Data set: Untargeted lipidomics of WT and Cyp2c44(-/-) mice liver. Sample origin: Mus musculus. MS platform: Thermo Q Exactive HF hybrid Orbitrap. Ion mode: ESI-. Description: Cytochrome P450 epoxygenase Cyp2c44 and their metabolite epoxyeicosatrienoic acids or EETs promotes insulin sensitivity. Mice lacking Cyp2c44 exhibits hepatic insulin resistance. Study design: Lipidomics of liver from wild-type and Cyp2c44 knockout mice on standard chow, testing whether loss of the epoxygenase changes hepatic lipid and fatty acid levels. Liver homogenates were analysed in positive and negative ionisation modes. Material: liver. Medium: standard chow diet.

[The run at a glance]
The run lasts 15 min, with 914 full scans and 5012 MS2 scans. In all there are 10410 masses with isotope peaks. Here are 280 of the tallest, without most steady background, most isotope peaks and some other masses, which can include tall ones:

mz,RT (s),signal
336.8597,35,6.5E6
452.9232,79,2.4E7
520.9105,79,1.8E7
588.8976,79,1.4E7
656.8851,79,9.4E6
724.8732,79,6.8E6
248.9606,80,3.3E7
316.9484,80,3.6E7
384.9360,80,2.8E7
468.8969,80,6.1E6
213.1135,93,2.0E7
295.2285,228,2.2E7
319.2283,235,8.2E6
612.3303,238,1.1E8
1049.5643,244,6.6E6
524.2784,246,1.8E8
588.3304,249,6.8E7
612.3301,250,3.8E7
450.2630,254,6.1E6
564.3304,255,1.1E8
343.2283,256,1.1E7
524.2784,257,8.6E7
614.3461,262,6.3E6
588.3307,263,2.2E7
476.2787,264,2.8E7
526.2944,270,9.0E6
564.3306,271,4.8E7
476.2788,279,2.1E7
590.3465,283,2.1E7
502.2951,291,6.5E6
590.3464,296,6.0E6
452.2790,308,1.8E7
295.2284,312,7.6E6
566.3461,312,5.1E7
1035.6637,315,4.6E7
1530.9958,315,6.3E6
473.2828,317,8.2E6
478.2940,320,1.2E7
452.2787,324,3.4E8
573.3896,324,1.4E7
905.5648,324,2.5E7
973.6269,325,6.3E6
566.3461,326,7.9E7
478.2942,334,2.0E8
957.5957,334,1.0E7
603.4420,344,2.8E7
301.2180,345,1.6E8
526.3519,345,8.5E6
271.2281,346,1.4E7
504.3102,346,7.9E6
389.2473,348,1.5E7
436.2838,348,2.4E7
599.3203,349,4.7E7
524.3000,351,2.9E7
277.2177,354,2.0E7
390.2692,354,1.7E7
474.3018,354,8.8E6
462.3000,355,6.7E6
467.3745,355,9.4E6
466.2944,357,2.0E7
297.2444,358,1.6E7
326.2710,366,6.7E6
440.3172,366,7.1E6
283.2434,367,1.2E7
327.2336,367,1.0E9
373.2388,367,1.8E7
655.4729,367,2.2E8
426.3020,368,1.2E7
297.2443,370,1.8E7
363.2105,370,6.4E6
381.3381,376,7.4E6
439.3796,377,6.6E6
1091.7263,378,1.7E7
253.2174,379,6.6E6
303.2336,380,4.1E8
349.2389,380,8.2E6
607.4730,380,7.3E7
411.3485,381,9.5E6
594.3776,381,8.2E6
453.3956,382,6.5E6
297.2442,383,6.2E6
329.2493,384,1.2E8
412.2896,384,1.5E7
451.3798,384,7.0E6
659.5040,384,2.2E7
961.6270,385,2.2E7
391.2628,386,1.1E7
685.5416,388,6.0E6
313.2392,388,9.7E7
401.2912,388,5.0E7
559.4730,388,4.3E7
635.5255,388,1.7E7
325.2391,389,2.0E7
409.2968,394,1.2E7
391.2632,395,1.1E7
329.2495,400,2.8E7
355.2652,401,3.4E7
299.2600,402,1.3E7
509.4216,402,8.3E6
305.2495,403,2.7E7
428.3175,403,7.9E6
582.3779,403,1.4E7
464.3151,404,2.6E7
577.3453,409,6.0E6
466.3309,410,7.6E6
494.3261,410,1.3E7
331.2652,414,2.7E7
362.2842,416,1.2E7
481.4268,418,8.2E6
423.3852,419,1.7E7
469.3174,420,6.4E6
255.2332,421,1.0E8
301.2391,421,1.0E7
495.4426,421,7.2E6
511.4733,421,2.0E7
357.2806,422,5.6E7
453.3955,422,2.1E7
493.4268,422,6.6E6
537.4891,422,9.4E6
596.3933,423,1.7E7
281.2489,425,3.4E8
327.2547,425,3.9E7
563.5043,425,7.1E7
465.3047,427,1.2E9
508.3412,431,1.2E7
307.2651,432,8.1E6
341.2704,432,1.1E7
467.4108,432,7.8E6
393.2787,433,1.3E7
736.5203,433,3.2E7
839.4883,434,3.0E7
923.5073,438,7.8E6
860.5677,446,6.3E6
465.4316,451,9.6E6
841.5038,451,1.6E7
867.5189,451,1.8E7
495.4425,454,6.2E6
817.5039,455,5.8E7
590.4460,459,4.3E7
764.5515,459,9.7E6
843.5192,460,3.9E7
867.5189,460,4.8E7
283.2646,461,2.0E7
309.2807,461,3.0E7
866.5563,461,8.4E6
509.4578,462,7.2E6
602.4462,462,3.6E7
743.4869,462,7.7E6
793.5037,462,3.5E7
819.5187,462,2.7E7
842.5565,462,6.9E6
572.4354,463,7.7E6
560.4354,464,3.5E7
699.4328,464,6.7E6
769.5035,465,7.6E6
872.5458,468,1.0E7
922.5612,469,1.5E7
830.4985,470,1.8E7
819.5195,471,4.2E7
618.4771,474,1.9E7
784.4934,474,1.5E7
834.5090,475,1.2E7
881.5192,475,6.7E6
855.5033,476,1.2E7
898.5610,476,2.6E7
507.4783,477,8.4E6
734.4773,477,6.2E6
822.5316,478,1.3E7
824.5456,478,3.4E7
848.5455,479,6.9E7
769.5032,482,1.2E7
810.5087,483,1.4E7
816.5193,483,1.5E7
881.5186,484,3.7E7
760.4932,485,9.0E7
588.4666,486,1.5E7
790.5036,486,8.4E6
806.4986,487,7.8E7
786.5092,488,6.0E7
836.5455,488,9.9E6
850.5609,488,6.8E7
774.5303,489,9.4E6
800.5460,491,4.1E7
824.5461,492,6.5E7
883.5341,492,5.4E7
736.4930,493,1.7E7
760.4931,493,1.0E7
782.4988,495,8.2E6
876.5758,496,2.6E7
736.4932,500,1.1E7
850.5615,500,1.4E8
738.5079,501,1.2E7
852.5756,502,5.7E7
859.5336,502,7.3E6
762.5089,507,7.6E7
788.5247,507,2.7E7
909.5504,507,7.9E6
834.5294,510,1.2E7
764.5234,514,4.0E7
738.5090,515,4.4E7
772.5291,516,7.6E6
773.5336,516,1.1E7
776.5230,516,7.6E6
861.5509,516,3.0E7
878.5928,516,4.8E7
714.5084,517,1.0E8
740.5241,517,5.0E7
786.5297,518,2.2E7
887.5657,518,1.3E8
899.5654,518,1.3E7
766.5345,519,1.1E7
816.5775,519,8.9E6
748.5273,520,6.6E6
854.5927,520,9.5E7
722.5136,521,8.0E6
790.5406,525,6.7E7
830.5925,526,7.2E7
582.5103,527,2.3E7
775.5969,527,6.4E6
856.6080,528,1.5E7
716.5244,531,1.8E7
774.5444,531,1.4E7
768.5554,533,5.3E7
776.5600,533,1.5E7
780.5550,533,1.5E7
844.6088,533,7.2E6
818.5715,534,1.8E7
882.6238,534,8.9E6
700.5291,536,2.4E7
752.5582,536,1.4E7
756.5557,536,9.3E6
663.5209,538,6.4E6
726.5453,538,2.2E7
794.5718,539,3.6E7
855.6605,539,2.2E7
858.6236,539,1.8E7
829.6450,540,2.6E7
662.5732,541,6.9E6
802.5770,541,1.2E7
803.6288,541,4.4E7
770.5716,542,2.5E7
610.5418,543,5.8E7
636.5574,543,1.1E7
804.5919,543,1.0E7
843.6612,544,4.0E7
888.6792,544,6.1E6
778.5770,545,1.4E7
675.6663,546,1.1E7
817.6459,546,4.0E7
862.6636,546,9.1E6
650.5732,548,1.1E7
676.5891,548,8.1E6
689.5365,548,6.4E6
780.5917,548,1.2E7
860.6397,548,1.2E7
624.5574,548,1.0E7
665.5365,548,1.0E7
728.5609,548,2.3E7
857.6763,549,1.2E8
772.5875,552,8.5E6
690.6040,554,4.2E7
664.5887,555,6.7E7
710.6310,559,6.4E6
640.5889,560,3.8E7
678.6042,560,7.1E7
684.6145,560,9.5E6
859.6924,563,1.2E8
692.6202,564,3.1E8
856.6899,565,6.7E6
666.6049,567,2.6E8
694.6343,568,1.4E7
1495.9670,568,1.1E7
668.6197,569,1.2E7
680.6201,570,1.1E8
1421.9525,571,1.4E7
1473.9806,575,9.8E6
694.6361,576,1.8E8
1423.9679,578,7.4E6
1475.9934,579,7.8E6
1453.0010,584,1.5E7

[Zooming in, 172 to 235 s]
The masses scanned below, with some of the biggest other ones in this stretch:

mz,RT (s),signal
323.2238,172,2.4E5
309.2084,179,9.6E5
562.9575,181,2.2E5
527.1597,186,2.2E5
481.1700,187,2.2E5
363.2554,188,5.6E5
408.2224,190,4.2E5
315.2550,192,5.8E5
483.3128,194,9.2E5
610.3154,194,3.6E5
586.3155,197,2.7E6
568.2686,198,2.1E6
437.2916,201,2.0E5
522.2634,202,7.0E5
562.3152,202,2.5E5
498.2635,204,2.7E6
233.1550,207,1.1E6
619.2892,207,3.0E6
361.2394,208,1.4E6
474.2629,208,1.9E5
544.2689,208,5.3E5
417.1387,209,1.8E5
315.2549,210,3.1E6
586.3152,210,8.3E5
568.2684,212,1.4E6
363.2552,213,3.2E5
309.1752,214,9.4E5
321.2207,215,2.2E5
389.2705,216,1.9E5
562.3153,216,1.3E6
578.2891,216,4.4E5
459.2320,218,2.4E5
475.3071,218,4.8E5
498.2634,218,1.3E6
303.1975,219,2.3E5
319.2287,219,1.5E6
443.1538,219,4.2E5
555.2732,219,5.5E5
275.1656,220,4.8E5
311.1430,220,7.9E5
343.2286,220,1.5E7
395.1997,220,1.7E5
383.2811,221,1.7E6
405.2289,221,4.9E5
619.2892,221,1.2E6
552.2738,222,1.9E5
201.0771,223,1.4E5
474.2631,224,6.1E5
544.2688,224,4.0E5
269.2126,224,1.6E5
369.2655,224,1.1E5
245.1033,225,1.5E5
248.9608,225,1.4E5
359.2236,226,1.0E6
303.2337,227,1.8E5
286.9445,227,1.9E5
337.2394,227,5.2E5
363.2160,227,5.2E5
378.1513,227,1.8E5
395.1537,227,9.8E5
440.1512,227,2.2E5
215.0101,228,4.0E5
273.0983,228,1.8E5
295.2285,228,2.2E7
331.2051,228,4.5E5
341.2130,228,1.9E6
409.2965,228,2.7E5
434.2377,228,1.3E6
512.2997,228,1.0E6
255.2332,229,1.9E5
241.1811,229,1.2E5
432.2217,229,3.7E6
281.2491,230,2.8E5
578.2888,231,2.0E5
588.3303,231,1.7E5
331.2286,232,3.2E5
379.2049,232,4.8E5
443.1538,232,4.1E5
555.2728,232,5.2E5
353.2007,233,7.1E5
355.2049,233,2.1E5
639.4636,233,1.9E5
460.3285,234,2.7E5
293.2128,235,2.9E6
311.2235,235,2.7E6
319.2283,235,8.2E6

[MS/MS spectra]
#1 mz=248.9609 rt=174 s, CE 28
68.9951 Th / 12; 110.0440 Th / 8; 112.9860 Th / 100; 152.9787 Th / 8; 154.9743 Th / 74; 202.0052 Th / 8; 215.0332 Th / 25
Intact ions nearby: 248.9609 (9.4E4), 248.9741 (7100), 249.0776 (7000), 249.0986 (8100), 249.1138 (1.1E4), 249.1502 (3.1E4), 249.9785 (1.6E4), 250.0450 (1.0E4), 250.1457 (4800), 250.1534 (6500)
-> Reads as inorganic or metal-containing ion. (p = 0.80)

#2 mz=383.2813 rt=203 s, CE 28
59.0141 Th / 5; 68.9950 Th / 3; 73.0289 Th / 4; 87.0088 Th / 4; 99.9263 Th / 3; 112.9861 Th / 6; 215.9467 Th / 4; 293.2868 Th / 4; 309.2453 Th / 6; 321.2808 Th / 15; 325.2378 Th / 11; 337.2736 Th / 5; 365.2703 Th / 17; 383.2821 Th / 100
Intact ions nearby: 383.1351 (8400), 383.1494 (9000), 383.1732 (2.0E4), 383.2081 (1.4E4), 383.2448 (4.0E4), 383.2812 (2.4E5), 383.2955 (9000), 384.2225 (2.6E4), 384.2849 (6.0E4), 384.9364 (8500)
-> The ion is C22H39O5-. (p = 0.96).
Annotated peaks: 383.2821 C22H39O5- (precursor) | 365.2703 C22H37O4- (H2O lost) | 325.2378 C19H33O4- (C3H6O lost) | 321.2808 C21H37O2- (CH2O3 lost) | 309.2453 C19H33O3- (C3H6O2 lost) | 87.0088 C3H3O3- | 73.0289 C3H5O2- | 59.0141 C2H3O2-

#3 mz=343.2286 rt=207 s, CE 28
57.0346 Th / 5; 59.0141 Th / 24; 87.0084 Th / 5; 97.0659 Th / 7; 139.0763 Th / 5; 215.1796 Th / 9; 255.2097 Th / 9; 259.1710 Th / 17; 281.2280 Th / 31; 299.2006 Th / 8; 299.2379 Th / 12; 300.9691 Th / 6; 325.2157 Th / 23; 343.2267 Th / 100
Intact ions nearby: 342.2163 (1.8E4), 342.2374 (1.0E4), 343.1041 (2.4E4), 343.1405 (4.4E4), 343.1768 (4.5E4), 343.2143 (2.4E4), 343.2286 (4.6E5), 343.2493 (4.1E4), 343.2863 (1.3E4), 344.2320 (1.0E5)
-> Ion C22H31O3-, likely [M-H]- of C22H32O3; structure open. (p = 0.97).
Annotated peaks: 343.2267 C22H31O3- (precursor) | 299.2379 C21H31O- (CO2 lost) | 281.2280 C21H29- (CH2O3 lost) | 259.1710 C17H23O2- (C5H8O lost) | 139.0763 C8H11O2- | 97.0659 C6H9O- | 87.0084 C3H3O3- | 59.0141 C2H3O2- | 57.0346 C3H5O-
Ranked candidates for C22H32O3 [M-H]-: 24% CCC=CCC=CCC=CCC1CCC(O)C1C=CC1CCC(=O)O1 | 6% CC(C=CC1=C(C)CCCC1(C)C)=CC=CC(C)=CC(O)CC(=O)O | 70% none of these

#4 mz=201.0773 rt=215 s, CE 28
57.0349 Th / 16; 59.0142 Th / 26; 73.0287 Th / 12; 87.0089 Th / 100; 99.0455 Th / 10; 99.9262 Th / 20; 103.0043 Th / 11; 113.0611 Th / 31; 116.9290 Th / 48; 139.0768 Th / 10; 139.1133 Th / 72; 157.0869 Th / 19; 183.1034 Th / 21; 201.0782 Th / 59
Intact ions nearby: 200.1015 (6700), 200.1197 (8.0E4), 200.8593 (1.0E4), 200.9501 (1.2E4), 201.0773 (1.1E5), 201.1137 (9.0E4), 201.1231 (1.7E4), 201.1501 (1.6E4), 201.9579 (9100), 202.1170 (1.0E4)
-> Ion formula probably C9H13O5-. The call may need more than this one scan. (p = 0.71) The spectrum may be mixed.
Annotated peaks: 201.0782 C9H13O5- (precursor) | 157.0869 C8H13O3- (CO2 lost) | 139.0768 C8H11O2- (CH2O3 lost) | 113.0611 C6H9O2- (C3H4O3 lost) | 103.0043 C3H3O4- (C6H10O lost) | 99.0455 C5H7O2- | 87.0089 C3H3O3- | 73.0287 C3H5O2- | 59.0142 C2H3O2- | 57.0349 C3H5O-

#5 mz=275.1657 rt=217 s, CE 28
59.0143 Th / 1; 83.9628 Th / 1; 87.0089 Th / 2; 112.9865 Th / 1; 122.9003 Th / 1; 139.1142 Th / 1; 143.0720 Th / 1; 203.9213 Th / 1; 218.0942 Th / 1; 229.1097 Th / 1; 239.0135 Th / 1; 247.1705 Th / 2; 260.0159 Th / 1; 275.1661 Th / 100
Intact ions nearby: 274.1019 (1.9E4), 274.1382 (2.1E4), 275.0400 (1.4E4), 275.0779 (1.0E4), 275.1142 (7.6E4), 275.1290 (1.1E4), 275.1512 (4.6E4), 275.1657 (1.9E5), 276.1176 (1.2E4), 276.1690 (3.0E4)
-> The ion is C17H23O3-. This scan alone may not settle the call. (p = 0.95).
Annotated peaks: 275.1661 C17H23O3- (precursor) | 247.1705 C16H23O2- (CO lost) | 218.0942 C13H14O3-• | 143.0720 C7H11O3- | 87.0089 C3H3O3- | 59.0143 C2H3O2-

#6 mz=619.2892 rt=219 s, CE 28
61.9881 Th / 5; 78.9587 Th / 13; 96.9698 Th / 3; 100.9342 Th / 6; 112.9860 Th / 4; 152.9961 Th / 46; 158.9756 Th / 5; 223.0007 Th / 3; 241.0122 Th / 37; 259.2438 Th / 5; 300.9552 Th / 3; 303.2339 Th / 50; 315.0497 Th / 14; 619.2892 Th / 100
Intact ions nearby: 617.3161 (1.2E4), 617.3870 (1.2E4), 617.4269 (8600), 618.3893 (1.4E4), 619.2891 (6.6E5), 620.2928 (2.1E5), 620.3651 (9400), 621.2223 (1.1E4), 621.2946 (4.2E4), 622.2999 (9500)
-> lysophosphatidylinositol; LPI 20:4; C29H49O12P; [M-H]-.
Annotated peaks: 619.2892 C29H48O12P- (precursor) | 315.0497 C9H16O10P- | 303.2339 C20H31O2- | 259.2438 C19H31- | 241.0122 C6H10O8P- | 223.0007 C6H8O7P- | 152.9961 C3H6O5P- | 96.9698 H2O4P- | 78.9587 O3P-

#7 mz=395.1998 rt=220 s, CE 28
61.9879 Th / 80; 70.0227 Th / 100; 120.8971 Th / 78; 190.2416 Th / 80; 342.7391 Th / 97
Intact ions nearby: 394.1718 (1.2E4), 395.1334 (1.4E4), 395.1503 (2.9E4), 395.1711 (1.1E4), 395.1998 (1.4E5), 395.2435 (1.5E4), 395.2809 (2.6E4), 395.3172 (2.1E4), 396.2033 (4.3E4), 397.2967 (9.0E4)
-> Ion formula probably C22H32ClO4-. Another ion of the same compound would help confirm this.

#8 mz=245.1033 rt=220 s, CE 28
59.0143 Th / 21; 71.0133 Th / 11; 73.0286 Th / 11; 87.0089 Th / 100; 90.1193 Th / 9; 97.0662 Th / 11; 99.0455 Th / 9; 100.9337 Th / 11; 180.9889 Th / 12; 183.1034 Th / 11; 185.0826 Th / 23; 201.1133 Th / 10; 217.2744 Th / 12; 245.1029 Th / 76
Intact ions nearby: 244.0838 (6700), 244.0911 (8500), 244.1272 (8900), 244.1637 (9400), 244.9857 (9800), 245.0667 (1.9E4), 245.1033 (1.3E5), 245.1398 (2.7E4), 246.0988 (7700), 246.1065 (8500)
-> The ion is C11H17O6-. (p = 1.00).
Annotated peaks: 245.1029 C11H17O6- (precursor) | 201.1133 C10H17O4- (CO2 lost) | 185.0826 C9H13O4- (C2H4O2 lost) | 183.1034 C10H15O3- (CH2O3 lost) | 99.0455 C5H7O2- | 97.0662 C6H9O- | 87.0089 C3H3O3- | 73.0286 C3H5O2- | 71.0133 C3H3O2- | 59.0143 C2H3O2-

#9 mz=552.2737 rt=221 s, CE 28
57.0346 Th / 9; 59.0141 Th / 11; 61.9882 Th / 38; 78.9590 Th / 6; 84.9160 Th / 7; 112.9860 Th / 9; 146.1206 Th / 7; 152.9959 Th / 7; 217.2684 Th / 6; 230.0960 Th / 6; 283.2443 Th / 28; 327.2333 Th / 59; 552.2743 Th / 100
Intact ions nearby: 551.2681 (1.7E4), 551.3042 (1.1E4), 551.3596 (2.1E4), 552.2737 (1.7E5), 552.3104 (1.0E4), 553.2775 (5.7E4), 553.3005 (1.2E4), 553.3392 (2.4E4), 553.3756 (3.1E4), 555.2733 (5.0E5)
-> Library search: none. No confident formula. Small ions: 59.0141 C2H3O2-, 57.0346 C3H5O-.

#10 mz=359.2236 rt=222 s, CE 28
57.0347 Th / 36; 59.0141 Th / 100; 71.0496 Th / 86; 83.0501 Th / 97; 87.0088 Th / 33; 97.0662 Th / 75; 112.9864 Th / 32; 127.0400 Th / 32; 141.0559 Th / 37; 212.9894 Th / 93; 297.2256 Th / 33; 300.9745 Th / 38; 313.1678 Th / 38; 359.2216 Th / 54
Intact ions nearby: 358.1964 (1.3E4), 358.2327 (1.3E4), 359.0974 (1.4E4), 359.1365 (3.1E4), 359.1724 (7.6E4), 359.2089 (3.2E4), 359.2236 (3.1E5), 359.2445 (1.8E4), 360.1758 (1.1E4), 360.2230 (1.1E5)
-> The ion is C22H31O4-. (p = 0.94).
Annotated peaks: 359.2216 C22H31O4- (precursor) | 141.0559 C7H9O3- | 127.0400 C6H7O3- | 97.0662 C6H9O- | 87.0088 C3H3O3- | 83.0501 C5H7O- | 71.0496 C4H7O- | 59.0141 C2H3O2- | 57.0347 C3H5O-

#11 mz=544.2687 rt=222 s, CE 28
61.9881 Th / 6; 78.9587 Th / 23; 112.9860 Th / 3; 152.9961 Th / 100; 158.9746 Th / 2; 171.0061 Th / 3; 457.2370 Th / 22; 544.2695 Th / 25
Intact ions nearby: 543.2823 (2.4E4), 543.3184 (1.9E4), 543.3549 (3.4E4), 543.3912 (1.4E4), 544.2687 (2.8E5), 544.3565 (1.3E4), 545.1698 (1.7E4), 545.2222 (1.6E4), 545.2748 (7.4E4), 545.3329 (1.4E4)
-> The ion is C26H43NO9P-. (p = 1.00). Likely class: Glycerophospholipids.
Annotated peaks: 544.2695 C26H43NO9P- (precursor) | 457.2370 C23H38O7P- (C3H5NO2 lost) | 152.9961 C3H6O5P- | 78.9587 O3P-

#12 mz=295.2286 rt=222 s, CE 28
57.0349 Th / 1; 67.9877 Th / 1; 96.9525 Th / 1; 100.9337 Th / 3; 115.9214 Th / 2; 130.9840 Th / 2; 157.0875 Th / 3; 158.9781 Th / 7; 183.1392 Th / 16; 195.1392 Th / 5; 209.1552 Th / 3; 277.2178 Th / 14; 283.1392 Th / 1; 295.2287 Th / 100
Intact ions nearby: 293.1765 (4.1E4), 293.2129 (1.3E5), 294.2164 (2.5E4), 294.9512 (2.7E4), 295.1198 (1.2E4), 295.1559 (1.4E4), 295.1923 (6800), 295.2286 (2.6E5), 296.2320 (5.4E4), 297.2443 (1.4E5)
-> The ion is C18H31O3-. (p = 1.00). Likely class: Fatty Acyls.
Annotated peaks: 295.2287 C18H31O3- (precursor) | 277.2178 C18H29O2- (H2O lost) | 209.1552 C13H21O2- (C5H10O lost) | 195.1392 C12H19O2- | 183.1392 C11H19O2- | 157.0875 C8H13O3- | 57.0349 C3H5O-

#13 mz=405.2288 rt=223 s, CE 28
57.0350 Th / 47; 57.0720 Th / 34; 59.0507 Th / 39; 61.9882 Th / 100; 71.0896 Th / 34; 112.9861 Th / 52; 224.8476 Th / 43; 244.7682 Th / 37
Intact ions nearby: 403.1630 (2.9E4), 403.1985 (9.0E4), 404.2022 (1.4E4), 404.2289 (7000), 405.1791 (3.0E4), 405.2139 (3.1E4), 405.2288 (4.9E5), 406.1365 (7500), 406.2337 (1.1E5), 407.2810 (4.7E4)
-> Ion formula probably C23H33O6-. Another ion of the same compound would help confirm this. Some main peaks are unassigned, so the spectrum may be mixed.

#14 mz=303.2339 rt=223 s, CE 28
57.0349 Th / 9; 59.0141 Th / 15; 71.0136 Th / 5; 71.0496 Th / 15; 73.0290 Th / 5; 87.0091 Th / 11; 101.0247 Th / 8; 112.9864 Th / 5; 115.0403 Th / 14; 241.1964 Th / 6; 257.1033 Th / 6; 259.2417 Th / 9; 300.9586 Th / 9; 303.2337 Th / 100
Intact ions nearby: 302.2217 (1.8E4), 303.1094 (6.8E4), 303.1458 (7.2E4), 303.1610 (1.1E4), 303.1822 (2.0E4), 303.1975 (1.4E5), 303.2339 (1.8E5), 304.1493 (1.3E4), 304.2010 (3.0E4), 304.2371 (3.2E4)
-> Ion formula probably C20H31O2-. This scan alone may not settle the call. The spectrum may be mixed.

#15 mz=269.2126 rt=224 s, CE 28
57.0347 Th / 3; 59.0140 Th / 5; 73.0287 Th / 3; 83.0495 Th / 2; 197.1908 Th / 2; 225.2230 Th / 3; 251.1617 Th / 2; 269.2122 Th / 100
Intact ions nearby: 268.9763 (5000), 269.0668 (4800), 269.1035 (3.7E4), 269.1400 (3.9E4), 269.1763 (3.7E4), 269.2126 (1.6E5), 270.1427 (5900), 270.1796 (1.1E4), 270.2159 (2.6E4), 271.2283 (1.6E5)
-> Ion C16H29O3-, likely [M-H]- of C16H30O3; structure open. (p = 0.93). Likely class: Fatty Acyls.
Annotated peaks: 269.2122 C16H29O3- (precursor) | 225.2230 C15H29O- (CO2 lost) | 197.1908 C13H25O- (C3H4O2 lost) | 83.0495 C5H7O- | 73.0287 C3H5O2- | 59.0140 C2H3O2- | 57.0347 C3H5O-
Ranked candidates for C16H30O3 [M-H]-: 17% 16-oxohexadecanoic acid, O=CCCCCCCCCCCCCCCC(=O)O | 7% 15-oxo-hexadecanoic acid, CC(=O)CCCCCCCCCCCCCC(=O)O | 6% 14-oxohexadecanoic acid, CCC(=O)CCCCCCCCCCCCC(=O)O | 5% 11-Oxohexadecanoic acid, CCCCCC(=O)CCCCCCCCCC(=O)O | 3% 4-keto palmitic acid, CCCCCCCCCCCCC(=O)CCC(=O)O | 62% none of these

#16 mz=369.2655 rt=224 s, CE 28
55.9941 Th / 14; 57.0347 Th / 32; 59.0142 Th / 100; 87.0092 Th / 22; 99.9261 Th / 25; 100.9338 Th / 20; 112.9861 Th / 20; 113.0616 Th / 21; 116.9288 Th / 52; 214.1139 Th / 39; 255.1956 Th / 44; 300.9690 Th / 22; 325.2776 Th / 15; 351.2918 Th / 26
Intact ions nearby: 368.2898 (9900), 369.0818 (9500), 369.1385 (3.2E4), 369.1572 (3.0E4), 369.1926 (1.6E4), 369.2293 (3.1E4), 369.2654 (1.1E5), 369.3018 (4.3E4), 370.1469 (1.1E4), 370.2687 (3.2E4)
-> Ion formula probably C21H37O5-. This scan alone may not settle the call. The spectrum may be mixed.

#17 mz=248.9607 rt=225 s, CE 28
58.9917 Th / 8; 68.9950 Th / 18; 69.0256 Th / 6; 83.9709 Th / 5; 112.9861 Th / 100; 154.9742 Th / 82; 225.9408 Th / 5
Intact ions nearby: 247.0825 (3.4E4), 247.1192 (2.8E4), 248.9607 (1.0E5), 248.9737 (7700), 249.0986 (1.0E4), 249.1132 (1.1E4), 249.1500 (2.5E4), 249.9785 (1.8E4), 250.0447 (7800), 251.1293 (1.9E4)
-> Reads as inorganic or metal-containing ion. (p = 0.80)

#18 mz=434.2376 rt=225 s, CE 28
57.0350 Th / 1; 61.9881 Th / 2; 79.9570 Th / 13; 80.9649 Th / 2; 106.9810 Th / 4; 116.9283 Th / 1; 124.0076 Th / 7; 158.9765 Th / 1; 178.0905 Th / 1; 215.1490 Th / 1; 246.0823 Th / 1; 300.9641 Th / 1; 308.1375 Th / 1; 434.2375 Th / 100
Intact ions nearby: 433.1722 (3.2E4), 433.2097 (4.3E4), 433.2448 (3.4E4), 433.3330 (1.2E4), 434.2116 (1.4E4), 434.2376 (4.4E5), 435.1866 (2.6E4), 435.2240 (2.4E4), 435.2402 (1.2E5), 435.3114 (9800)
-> The ion is C24H36NO4S-. (p = 0.98). Likely class: Fatty Acyls.
Annotated peaks: 434.2375 C24H36NO4S- (precursor) | 178.0905 C7H16NO2S- | 158.9765 C5H3O4S- | 124.0076 C2H6NO3S- | 106.9810 C2H3O3S- | 80.9649 HO3S- | 57.0350 C3H5O-

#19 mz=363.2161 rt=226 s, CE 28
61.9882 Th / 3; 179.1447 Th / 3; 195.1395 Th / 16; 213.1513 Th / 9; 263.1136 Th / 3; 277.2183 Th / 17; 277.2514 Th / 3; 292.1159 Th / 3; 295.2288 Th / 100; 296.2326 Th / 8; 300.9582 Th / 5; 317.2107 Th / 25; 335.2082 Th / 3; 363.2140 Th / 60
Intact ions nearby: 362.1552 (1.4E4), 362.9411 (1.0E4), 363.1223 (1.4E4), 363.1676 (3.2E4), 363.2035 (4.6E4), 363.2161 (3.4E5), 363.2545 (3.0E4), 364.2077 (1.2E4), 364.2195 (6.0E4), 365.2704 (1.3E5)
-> Comes out with scan 12, and together they fit one molecule, C18H32O3, as [M-H]- there and [M-H+HCOONa]- here. The ion is then C19H32NaO5-.
Annotated peaks: 363.2140 C19H32NaO5- (precursor) | 317.2107 C18H30NaO3- (CH2O2 lost) | 295.2288 C18H31O3- (CHNaO2 lost) | 277.2183 C18H29O2- (CH3NaO3 lost) | 195.1395 C12H19O2-

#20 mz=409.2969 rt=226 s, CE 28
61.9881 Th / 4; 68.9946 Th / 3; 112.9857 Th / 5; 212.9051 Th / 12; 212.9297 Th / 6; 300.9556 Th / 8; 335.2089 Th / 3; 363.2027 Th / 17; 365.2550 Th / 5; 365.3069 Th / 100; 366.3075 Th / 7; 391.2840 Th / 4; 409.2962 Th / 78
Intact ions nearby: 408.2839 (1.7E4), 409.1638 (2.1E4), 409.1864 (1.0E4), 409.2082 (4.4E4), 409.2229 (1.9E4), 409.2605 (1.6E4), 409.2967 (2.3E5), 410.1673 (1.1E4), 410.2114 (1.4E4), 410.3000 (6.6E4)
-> Ion formula probably C24H41O5-. This scan alone may not settle the call. (p = 0.90).
Annotated peaks: 409.2962 C24H41O5- (precursor) | 365.3069 C23H41O3- (CO2 lost)
Ranked candidates for C24H42O5 [M-H]-: 9% CC(C(=O)O)C1CCC(C)(CCC2(C)C(C)CCC3C(C)(C)CCCC32O)OO1 | 3% CC(C(=O)O)C1CCC(C)(CCC2(O)C(C)CCC3C(C)(C)CCCC32C)OO1 | 3% CC(C(=O)O)C1CCC(C)(CCC2(C)C(C)CCC3(O)C2CCCC3(C)C)OO1 | 85% none of these

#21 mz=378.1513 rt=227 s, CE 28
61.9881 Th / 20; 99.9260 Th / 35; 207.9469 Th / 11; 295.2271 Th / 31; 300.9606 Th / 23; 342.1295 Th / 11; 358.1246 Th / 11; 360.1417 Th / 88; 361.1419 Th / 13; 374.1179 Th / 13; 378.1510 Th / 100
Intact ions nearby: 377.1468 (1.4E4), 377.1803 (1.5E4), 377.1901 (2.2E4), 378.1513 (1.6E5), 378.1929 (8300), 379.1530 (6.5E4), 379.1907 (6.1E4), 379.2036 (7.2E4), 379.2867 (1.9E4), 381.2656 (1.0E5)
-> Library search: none. No confident formula. Neutral losses: H2O to 360.1417, 2 H2O to 342.1295.

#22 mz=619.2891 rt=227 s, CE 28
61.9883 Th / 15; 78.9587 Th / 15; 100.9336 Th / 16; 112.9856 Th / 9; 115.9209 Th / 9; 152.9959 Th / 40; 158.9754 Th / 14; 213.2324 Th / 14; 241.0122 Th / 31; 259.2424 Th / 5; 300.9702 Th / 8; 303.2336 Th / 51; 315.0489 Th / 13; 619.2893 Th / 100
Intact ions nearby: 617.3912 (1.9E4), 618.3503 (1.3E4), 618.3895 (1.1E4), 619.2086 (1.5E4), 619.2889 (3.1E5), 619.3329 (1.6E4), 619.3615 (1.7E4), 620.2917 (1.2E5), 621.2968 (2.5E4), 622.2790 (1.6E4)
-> Fragments are those of a lysophosphatidylinositol. Mass fits LPI 20:4, C29H49O12P, as [M-H]-.
Annotated peaks: 619.2893 C29H48O12P- (precursor) | 315.0489 C9H16O10P- | 303.2336 C20H31O2- | 259.2424 C19H31- | 241.0122 C6H10O8P- | 152.9959 C3H6O5P- | 78.9587 O3P-

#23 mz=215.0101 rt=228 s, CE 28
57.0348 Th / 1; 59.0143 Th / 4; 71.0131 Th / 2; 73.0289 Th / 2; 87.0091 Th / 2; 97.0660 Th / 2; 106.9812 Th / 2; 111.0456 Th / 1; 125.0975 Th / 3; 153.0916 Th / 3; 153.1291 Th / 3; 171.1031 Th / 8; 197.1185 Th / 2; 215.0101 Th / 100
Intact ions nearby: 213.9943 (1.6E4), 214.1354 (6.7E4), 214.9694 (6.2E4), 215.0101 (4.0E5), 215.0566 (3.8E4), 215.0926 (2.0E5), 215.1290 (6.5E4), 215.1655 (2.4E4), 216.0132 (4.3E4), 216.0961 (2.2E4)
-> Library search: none. No confident formula. Small ions: 111.0456 C6H7O2-, 87.0091 C3H3O3-, 59.0143 C2H3O2-, 57.0348 C3H5O-. The spectrum may be mixed.

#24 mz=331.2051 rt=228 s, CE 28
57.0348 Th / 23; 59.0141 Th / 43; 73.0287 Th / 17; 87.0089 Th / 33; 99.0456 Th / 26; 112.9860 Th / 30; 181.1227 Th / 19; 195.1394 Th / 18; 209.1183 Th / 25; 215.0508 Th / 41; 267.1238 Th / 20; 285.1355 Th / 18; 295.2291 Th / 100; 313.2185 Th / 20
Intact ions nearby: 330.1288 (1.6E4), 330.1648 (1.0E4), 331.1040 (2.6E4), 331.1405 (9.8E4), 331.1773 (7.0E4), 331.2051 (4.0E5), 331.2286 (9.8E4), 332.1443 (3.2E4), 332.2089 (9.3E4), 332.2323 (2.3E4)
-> Appears at about the same time as scan 12, and together they fit one molecule, C18H32O3, as [M-H]- there and [M+Cl]- here. Tentatively the lipid FA 18:2;O (C18H32O3, [M+Cl]-). Another ion of the same compound would help confirm this. (p = 0.54).
Annotated peaks: 295.2291 C18H31O3- (HCl lost) | 195.1394 C12H19O2- | 181.1227 C11H17O2- | 99.0456 C5H7O2- | 87.0089 C3H3O3- | 73.0287 C3H5O2- | 59.0141 C2H3O2- | 57.0348 C3H5O-

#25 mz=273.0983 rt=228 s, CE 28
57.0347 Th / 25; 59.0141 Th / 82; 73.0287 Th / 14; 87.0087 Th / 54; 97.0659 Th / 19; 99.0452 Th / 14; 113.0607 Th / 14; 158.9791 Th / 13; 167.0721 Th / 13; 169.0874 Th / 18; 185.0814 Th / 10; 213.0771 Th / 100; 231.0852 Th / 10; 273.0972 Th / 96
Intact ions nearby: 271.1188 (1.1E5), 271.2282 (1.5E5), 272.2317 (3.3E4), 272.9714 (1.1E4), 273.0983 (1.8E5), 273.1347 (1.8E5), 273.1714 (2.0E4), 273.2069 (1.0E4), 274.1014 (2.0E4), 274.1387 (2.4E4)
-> The ion is C12H17O7-. (p = 0.99).
Annotated peaks: 273.0972 C12H17O7- (precursor) | 213.0771 C10H13O5- (C2H4O2 lost) | 185.0814 C9H13O4- (C3H4O3 lost) | 169.0874 C9H13O3- | 167.0721 C9H11O3- | 113.0607 C6H9O2- | 99.0452 C5H7O2- | 97.0659 C6H9O- | 87.0087 C3H3O3- | 73.0287 C3H5O2- | 59.0141 C2H3O2- | 57.0347 C3H5O-

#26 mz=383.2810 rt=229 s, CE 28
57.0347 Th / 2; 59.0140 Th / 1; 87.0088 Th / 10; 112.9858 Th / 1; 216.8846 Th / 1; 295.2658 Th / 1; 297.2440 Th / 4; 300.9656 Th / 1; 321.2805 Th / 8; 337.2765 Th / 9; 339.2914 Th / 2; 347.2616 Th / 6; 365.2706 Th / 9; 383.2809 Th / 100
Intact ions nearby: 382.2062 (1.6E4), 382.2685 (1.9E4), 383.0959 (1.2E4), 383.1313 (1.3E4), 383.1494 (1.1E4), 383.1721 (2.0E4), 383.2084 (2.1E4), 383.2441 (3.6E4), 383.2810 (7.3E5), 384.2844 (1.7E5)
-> The ion is C22H39O5-. (p = 1.00). Likely class: Fatty Acyls.
Annotated peaks: 383.2809 C22H39O5- (precursor) | 365.2706 C22H37O4- (H2O lost) | 339.2914 C21H39O3- (CO2 lost) | 337.2765 C21H37O3- (CH2O2 lost) | 321.2805 C21H37O2- (CH2O3 lost) | 297.2440 C18H33O3- (C4H6O2 lost) | 295.2658 C19H35O2- (C3H4O3 lost) | 87.0088 C3H3O3- | 59.0140 C2H3O2- | 57.0347 C3H5O-

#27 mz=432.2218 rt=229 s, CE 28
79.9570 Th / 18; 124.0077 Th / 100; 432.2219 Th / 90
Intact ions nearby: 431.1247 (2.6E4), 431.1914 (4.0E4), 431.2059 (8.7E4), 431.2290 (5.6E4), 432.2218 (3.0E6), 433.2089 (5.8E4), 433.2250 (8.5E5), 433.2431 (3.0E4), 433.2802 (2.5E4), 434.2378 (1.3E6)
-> Formula only (level 4): C24H35NO4S, [M-H]-.
Annotated peaks: 432.2219 C24H34NO4S- (precursor) | 124.0077 C2H6NO3S-

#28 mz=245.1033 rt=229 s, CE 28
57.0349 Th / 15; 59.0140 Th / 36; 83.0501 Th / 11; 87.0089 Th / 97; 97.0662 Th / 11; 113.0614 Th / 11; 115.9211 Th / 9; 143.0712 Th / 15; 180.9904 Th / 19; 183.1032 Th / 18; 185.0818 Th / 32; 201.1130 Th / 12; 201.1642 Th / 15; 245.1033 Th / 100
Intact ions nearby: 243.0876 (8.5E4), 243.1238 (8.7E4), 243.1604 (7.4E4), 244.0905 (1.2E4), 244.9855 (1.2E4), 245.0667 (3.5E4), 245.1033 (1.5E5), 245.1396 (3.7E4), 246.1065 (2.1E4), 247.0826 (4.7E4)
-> The ion is C11H17O6-. (p = 1.00).
Annotated peaks: 245.1033 C11H17O6- (precursor) | 201.1130 C10H17O4- (CO2 lost) | 185.0818 C9H13O4- (C2H4O2 lost) | 183.1032 C10H15O3- (CH2O3 lost) | 143.0712 C7H11O3- | 113.0614 C6H9O2- | 97.0662 C6H9O- | 87.0089 C3H3O3- | 83.0501 C5H7O- | 59.0140 C2H3O2- | 57.0349 C3H5O-

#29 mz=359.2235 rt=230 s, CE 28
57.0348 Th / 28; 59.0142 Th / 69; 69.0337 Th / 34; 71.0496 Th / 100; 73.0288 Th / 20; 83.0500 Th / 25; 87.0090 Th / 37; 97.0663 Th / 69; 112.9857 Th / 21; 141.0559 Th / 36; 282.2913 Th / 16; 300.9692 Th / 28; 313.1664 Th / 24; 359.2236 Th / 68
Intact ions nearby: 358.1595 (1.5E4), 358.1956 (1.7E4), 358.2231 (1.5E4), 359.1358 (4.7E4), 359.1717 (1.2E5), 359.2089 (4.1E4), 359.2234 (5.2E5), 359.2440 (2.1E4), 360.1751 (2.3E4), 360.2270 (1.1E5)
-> The ion is C22H31O4-. (p = 0.94).
Annotated peaks: 359.2236 C22H31O4- (precursor) | 141.0559 C7H9O3- | 97.0663 C6H9O- | 87.0090 C3H3O3- | 83.0500 C5H7O- | 73.0288 C3H5O2- | 71.0496 C4H7O- | 69.0337 C4H5O- | 59.0142 C2H3O2- | 57.0348 C3H5O-

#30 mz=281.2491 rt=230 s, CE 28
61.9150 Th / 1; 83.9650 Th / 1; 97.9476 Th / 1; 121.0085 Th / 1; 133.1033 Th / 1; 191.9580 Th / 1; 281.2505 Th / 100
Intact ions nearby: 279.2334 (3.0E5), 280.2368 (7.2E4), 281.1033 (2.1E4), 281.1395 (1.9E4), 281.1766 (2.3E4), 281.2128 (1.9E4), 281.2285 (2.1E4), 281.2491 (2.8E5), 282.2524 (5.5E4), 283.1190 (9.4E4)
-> The ion is C18H33O2-.

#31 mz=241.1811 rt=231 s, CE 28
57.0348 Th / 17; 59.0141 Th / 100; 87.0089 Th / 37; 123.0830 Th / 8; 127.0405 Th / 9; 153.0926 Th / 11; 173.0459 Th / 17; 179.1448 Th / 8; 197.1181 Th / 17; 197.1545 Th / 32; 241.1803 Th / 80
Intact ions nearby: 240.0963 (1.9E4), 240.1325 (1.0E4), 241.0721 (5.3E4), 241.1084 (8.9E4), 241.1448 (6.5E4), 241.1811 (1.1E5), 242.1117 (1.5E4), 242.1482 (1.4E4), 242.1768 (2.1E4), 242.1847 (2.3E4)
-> The ion is C14H25O3-. (p = 0.96).
Annotated peaks: 241.1803 C14H25O3- (precursor) | 197.1545 C12H21O2- (C2H4O lost) | 197.1181 C11H17O3- (C3H8 lost) | 179.1448 C12H19O- (C2H6O2 lost) | 153.0926 C9H13O2- (C5H12O lost) | 127.0405 C6H7O3- | 87.0089 C3H3O3- | 59.0141 C2H3O2- | 57.0348 C3H5O-
Ranked candidates for C14H26O3 [M-H]-: 34% Menthyl (R,S)-3-hydroxybutyrate, CC(O)CC(=O)OC1CC(C)CCC1C(C)C | 66% none of these

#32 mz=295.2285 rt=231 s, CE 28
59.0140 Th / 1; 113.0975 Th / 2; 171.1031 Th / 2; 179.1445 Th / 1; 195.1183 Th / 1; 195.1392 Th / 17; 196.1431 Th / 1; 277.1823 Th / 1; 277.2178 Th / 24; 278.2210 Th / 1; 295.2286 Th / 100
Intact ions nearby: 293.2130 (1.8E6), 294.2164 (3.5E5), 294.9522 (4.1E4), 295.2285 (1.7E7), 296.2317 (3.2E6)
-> Comes out with scan 24, and together they fit one molecule, C18H32O3, as [M+Cl]- there and [M-H]- here. That would make the ion C18H31O3-.
Annotated peaks: 295.2286 C18H31O3- (precursor) | 277.2178 C18H29O2- (H2O lost) | 195.1392 C12H19O2- | 171.1031 C9H15O3- | 113.0975 C7H13O-

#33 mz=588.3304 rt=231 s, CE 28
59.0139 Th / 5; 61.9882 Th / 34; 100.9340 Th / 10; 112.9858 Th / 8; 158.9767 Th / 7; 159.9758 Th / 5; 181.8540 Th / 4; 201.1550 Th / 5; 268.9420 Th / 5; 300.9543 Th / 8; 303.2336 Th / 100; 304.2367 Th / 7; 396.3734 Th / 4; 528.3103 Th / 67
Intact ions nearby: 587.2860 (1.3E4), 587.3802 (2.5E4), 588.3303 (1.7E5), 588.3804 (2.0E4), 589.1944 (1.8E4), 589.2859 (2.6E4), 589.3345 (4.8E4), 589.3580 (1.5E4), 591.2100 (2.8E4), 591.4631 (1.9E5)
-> lysophosphatidylcholine; LPC 20:4; C28H50NO7P; [M+HCOO]-.
Annotated peaks: 528.3103 C27H47NO7P- (C2H4O2 lost) | 303.2336 C20H31O2- | 59.0139 C2H3O2-

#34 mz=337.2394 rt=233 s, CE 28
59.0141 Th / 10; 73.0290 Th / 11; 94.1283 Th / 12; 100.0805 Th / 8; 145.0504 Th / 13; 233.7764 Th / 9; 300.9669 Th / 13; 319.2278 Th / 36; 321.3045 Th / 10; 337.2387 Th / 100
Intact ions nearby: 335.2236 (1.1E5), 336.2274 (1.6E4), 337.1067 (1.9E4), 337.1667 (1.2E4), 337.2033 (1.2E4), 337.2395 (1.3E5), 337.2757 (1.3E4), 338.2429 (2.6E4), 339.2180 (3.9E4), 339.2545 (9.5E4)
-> Tentatively the lipid FA 20:3;O2 (C20H34O4, [M-H]-). (p = 0.57).
Annotated peaks: 337.2387 C20H33O4- (precursor) | 319.2278 C20H31O3- (H2O lost) | 145.0504 C6H9O4- | 73.0290 C3H5O2- | 59.0141 C2H3O2-

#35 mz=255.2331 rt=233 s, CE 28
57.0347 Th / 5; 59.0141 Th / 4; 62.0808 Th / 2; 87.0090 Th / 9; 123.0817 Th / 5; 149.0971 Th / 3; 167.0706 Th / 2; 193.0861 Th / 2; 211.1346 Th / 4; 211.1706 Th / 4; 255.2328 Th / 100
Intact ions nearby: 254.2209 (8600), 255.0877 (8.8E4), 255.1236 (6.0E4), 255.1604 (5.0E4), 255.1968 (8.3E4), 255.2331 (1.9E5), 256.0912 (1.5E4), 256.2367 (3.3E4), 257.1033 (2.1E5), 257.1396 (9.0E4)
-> The ion is C16H31O2-. May be an in-source fragment. The spectrum may be mixed.

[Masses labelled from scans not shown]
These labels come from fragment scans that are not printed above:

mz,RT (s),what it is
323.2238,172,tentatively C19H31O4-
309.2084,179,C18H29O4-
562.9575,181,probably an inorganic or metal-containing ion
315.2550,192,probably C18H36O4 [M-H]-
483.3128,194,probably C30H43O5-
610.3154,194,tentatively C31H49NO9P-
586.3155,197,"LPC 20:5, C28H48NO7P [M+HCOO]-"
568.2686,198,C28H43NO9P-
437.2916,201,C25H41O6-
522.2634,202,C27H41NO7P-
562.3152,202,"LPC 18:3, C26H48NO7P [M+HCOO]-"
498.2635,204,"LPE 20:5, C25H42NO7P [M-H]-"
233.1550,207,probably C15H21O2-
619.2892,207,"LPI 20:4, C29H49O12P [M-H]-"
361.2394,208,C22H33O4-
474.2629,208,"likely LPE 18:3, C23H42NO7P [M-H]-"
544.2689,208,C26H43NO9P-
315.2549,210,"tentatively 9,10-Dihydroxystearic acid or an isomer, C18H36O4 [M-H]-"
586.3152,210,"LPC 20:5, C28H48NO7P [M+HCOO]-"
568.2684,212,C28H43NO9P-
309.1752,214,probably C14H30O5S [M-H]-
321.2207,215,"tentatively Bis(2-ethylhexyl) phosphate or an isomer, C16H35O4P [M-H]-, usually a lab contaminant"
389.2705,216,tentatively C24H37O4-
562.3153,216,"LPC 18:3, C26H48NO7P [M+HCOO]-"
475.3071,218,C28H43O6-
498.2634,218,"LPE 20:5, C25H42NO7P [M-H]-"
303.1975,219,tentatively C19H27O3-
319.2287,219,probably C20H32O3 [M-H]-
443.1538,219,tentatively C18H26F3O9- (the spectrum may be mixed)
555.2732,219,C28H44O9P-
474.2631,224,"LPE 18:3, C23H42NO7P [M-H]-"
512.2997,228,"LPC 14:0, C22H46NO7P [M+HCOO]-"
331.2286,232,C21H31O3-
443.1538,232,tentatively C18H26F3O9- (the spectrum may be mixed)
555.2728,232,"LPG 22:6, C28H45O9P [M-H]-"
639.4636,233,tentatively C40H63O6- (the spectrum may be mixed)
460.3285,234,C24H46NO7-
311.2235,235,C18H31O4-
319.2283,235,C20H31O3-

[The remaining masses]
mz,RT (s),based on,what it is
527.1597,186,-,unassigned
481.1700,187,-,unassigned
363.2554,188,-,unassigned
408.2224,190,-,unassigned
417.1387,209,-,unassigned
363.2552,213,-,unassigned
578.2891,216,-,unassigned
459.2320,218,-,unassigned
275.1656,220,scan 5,probably C17H23O3-
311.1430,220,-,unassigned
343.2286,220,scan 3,probably C22H32O3 [M-H]-
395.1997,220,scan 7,tentatively C22H32ClO4-
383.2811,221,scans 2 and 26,C22H39O5-
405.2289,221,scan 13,tentatively C23H33O6- (the spectrum may be mixed)
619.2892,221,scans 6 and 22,"LPI 20:4, C29H49O12P [M-H]-"
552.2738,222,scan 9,unassigned
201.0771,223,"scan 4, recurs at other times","tentatively C9H13O5- (the spectrum may be mixed) (perhaps background, or a peak's tail)"
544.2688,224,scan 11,C26H43NO9P-
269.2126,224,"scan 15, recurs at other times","probably C16H30O3 [M-H]- (perhaps background, or a peak's tail)"
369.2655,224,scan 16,tentatively C21H37O5- (the spectrum may be mixed)
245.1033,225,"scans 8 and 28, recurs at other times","C11H17O6- (perhaps background, or a peak's tail)"
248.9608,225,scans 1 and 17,probably an inorganic or metal-containing ion
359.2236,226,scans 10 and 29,C22H31O4-
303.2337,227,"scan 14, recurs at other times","tentatively C20H31O2- (the spectrum may be mixed) (perhaps background, or a peak's tail)"
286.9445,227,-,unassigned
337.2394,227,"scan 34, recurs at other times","tentatively FA 20:3;O2, C20H34O4 [M-H]- (perhaps background, or a peak's tail)"
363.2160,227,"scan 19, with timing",probably [M-H+HCOONa]- of the molecule that gives 331.2051 (tentatively FA 18:2;O)
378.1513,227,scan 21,unassigned
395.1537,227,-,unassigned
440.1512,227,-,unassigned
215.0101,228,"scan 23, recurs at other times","unassigned (perhaps background, or a peak's tail)"
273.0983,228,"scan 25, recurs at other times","C12H17O7- (perhaps background, or a peak's tail)"
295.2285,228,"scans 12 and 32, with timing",probably [M-H]- of the molecule that gives 331.2051 (tentatively FA 18:2;O)
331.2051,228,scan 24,"tentatively FA 18:2;O, C18H32O3 [M+Cl]-"
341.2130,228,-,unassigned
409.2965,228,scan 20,tentatively C24H41O5-
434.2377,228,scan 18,C24H36NO4S-
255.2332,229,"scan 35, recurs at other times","probably C16H31O2- (the spectrum may be mixed) (perhaps background, or a peak's tail)"
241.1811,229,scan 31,C14H25O3-
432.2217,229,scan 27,probably C24H35NO4S [M-H]-
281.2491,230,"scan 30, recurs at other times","probably C18H33O2- (perhaps background, or a peak's tail)"
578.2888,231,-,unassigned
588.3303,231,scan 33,"LPC 20:4, C28H50NO7P [M+HCOO]-"
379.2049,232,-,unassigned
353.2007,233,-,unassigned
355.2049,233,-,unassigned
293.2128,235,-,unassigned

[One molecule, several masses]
- At 228 s, 3 masses probably come from one molecule, tentatively FA 18:2;O (C18H32O3): 331.2051 [M+Cl]-, 295.2285 [M-H]- and 363.2160 [M-H+HCOONa]-.